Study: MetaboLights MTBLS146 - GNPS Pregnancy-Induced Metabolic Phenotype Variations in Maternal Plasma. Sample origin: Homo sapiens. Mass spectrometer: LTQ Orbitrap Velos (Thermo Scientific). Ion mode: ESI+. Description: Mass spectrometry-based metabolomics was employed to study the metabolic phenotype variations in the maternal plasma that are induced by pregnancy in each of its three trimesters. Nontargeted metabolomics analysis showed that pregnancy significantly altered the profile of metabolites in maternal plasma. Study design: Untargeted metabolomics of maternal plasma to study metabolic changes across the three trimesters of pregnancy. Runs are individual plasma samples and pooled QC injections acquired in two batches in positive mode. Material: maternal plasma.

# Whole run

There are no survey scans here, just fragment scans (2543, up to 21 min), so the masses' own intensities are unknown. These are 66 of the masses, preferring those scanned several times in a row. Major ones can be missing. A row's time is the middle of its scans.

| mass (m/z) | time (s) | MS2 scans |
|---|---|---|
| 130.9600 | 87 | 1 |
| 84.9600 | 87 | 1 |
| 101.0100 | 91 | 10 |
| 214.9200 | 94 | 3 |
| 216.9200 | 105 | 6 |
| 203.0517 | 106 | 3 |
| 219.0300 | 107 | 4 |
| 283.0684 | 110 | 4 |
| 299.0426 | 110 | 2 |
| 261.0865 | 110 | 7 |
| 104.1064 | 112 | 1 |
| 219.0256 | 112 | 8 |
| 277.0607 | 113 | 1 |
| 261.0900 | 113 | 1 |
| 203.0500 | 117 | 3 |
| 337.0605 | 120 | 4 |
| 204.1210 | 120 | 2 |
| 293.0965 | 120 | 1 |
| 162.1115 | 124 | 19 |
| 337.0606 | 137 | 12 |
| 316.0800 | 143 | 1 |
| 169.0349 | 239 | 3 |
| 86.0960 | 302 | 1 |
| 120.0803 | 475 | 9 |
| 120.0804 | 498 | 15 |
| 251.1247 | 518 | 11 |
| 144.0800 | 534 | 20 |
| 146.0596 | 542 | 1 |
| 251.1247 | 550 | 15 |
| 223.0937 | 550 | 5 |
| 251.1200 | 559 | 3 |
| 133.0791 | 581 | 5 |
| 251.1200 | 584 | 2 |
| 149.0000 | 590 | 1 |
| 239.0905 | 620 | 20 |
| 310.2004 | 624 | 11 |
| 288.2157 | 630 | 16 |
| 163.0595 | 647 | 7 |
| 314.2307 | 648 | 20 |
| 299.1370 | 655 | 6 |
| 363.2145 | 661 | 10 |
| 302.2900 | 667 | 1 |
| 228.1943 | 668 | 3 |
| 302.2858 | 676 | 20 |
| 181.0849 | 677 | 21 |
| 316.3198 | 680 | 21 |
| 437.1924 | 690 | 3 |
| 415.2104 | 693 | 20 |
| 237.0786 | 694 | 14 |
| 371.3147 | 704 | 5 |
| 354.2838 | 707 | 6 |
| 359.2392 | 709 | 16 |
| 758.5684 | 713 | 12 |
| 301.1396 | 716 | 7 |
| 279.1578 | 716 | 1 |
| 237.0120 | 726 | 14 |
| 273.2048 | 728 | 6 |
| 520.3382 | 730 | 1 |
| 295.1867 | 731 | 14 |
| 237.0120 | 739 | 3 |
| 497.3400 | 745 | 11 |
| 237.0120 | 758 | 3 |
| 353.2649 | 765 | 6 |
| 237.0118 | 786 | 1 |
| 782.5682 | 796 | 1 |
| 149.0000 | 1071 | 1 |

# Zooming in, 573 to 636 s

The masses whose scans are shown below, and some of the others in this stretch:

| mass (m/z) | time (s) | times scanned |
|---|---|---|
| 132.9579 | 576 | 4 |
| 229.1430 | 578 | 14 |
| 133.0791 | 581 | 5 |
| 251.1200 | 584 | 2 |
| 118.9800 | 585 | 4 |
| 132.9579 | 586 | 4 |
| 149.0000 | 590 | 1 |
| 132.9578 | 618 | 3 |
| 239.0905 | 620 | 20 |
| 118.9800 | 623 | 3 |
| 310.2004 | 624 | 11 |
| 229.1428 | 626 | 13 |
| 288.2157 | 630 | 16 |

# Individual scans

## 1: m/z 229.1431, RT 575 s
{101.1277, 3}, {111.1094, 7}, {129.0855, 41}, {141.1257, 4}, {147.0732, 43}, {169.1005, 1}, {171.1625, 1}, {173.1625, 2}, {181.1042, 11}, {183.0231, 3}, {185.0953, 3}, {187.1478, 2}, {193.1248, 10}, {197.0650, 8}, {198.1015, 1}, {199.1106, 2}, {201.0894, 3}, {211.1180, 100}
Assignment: Ion formula probably C12H21O4+. A better scan would help confirm this. Much of the strong signal is not assigned to this ion.

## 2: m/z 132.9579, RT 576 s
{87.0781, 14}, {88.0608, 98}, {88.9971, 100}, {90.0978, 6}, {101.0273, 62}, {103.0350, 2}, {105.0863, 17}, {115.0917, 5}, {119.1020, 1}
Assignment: Likely inorganic or metal-containing ion. A better scan would help confirm this.

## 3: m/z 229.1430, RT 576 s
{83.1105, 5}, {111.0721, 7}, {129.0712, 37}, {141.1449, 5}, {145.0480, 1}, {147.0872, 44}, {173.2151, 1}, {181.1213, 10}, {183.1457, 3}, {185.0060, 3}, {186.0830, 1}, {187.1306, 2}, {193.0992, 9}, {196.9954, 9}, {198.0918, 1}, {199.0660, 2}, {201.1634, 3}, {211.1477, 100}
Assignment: The ion is C12H21O4+. A better scan would help confirm this. Much of the strong signal is not assigned to this ion.

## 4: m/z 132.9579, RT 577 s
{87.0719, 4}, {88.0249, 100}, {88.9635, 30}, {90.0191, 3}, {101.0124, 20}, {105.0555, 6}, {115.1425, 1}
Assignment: Likely inorganic or metal-containing ion. A better scan would help confirm this.

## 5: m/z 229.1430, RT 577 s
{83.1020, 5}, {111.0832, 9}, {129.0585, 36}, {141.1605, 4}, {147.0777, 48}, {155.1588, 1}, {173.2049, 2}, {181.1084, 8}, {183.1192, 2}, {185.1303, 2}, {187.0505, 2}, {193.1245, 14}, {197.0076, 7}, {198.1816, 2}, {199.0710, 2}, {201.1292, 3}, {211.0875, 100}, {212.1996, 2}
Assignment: Ion formula probably C12H21O4+. A better scan would help confirm this. Much of the strong signal is not assigned to this ion.

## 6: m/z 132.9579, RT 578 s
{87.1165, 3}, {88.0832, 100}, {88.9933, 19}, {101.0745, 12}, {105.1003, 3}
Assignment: Likely inorganic or metal-containing ion. A better scan would help confirm this.

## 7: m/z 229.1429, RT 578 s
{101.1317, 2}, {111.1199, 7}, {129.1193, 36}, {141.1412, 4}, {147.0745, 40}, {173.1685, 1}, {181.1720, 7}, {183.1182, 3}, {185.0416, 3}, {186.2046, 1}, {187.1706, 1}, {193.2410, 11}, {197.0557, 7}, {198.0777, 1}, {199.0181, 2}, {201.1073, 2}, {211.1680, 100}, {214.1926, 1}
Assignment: Ion formula probably C12H21O4+. A better scan would help confirm this. Much of the strong signal is not assigned to this ion.

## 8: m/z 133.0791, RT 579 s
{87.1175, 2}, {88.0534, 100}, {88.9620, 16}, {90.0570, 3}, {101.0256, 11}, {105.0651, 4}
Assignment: Ion formula probably C5H13N2S+. A better scan would help confirm this. Much of the strong signal is not assigned to this ion.

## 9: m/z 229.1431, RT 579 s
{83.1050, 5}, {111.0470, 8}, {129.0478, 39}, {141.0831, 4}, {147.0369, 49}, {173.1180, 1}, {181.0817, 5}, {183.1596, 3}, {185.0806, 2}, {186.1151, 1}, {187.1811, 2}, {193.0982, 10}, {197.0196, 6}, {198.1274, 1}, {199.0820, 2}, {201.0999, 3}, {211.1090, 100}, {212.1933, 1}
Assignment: Ion formula probably C12H21O4+. A better scan would help confirm this. Much of the strong signal is not assigned to this ion.

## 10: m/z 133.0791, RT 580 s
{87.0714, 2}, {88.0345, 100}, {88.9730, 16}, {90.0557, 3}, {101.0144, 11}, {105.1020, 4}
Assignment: Likely formula C5H12N2S ([M+H]+, ion C5H13N2S+). A better scan would help confirm this.

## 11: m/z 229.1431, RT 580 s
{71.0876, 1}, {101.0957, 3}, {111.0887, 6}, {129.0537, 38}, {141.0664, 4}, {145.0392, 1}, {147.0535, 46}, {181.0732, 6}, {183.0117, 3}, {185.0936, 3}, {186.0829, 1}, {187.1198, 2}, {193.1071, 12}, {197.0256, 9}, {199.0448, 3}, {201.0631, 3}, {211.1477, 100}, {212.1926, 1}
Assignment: The ion is C12H21O4+. A better scan would help confirm this. Much of the strong signal is not assigned to this ion.

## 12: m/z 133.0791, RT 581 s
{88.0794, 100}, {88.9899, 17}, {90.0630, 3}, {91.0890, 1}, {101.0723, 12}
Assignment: Ion formula probably C5H13N2S+. A better scan would help confirm this. Much of the strong signal is not assigned to this ion.

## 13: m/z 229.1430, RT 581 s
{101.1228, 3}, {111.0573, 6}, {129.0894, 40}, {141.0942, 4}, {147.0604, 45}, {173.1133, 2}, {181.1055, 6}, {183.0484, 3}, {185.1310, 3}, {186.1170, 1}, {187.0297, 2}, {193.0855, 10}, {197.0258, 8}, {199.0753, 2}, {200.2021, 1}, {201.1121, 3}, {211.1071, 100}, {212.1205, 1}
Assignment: The ion is C12H21O4+. A better scan would help confirm this. Much of the strong signal is not assigned to this ion.

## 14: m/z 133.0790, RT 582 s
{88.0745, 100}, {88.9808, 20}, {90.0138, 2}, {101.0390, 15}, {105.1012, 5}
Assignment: Ion formula probably C5H13N2S+. A better scan would help confirm this. Much of the strong signal is not assigned to this ion.

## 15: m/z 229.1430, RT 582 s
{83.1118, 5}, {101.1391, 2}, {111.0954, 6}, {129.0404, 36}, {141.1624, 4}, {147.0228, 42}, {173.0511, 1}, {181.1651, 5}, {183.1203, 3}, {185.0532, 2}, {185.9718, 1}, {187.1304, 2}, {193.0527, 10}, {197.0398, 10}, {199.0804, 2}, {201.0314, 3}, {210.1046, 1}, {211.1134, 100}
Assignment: Ion formula probably C12H21O4+. A better scan would help confirm this. Much of the strong signal is not assigned to this ion.

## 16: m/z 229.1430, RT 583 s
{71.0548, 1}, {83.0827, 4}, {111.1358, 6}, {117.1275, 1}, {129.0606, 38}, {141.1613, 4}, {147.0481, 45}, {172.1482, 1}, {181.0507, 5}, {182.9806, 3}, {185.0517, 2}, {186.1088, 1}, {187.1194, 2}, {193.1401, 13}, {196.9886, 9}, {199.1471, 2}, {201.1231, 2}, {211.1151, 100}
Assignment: Ion formula probably C12H21O4+. A better scan would help confirm this. Much of the strong signal is not assigned to this ion.

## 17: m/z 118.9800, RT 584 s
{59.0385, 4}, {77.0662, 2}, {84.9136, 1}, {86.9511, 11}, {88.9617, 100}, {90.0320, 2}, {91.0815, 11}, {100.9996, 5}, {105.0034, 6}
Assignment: Likely inorganic or metal-containing ion. A better scan would help confirm this.

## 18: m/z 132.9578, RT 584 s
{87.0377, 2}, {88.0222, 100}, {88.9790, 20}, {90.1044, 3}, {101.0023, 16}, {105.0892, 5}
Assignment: Likely inorganic or metal-containing ion. A better scan would help confirm this.

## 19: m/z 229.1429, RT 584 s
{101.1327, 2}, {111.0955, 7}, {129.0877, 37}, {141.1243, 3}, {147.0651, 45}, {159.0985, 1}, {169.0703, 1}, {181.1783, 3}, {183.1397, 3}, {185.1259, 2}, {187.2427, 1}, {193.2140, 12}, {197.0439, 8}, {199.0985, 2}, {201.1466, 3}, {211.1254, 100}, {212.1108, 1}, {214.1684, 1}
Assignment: Ion formula probably C12H21O4+. A better scan would help confirm this. Much of the strong signal is not assigned to this ion.

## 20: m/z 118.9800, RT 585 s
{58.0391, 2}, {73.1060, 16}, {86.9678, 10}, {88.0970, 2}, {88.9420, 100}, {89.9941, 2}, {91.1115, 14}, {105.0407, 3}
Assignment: Likely inorganic or metal-containing ion. A better scan would help confirm this.

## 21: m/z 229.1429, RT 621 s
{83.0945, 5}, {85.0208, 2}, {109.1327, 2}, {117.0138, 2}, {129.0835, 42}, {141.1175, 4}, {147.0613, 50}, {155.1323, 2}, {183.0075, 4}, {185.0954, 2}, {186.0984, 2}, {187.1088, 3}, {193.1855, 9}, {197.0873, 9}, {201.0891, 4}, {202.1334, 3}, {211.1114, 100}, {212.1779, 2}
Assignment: Ion formula probably C12H21O4+. A better scan would help confirm this. Much of the strong signal is not assigned to this ion.

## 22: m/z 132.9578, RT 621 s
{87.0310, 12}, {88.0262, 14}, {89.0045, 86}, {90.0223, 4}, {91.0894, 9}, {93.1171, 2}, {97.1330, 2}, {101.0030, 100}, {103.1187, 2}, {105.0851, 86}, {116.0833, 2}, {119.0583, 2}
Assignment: Likely inorganic or metal-containing ion. A better scan would help confirm this.

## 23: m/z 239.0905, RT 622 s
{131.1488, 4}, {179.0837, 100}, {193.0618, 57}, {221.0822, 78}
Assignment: Ion formula probably C12H15O5+. A better scan would help confirm this. Much of the strong signal is not assigned to this ion.

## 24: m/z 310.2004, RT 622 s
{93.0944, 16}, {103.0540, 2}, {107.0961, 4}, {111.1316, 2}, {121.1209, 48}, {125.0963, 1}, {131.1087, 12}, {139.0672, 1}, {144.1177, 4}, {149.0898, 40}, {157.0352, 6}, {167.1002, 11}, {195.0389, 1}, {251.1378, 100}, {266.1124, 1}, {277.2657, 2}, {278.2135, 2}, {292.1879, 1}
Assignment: Ion formula probably C15H29NNaO4+. This ion alone may not settle the call. Much of the strong signal is not assigned to this ion.

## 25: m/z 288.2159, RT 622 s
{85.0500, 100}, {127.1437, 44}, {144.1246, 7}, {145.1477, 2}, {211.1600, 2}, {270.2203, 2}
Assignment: Ion formula probably C15H30NO4+. A better scan would help confirm this.

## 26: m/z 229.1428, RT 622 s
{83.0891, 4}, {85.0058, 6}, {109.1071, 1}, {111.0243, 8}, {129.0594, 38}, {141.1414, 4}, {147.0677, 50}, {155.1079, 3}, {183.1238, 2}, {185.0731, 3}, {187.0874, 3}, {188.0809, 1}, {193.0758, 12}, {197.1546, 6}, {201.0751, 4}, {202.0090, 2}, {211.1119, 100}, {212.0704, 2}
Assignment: Ion formula probably C12H21O4+. A better scan would help confirm this. Much of the strong signal is not assigned to this ion.

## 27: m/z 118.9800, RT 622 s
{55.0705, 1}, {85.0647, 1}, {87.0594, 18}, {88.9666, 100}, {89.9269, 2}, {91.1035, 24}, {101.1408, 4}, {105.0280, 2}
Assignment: Likely inorganic or metal-containing ion. A better scan would help confirm this.

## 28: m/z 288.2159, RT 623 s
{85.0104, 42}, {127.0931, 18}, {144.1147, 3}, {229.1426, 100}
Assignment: Ion formula probably C15H30NO4+.
Peaks: 229.1426 C12H21O4+ (loss of C3H9N)

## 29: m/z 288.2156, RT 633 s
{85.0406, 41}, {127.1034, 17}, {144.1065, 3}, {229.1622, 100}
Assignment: Ion formula probably C15H30NO4+. A better scan would help confirm this. Much of the strong signal is not assigned to this ion.

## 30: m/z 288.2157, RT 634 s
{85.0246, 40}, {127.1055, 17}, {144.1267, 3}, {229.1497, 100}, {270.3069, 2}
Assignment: Ion formula probably C15H30NO4+. A better scan would help confirm this. Much of the strong signal is not assigned to this ion.

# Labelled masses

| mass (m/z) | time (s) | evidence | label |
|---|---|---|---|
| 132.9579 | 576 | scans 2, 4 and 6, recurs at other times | probably an inorganic or metal-containing ion (perhaps background, or a peak's tail) |
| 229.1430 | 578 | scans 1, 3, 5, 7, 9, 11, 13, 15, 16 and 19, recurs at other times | tentatively C12H21O4+ (the spectrum may be mixed) (perhaps background, or a peak's tail) |
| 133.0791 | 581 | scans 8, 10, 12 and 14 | probably C5H12N2S [M+H]+ |
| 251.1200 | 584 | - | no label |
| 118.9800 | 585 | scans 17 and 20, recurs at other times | probably an inorganic or metal-containing ion (perhaps background, or a peak's tail) |
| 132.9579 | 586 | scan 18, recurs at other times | probably an inorganic or metal-containing ion (perhaps background, or a peak's tail) |
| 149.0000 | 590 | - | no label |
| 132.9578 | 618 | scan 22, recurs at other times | probably an inorganic or metal-containing ion (perhaps background, or a peak's tail) |
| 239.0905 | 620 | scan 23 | tentatively C12H15O5+ (the spectrum may be mixed) |
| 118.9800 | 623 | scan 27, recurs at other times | probably an inorganic or metal-containing ion (perhaps background, or a peak's tail) |
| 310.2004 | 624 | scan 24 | tentatively C15H29NNaO4+ (the spectrum may be mixed) |
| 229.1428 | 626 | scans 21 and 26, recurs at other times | tentatively C12H21O4+ (the spectrum may be mixed) (perhaps background, or a peak's tail) |
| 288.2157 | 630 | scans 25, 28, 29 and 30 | tentatively C15H30NO4+ |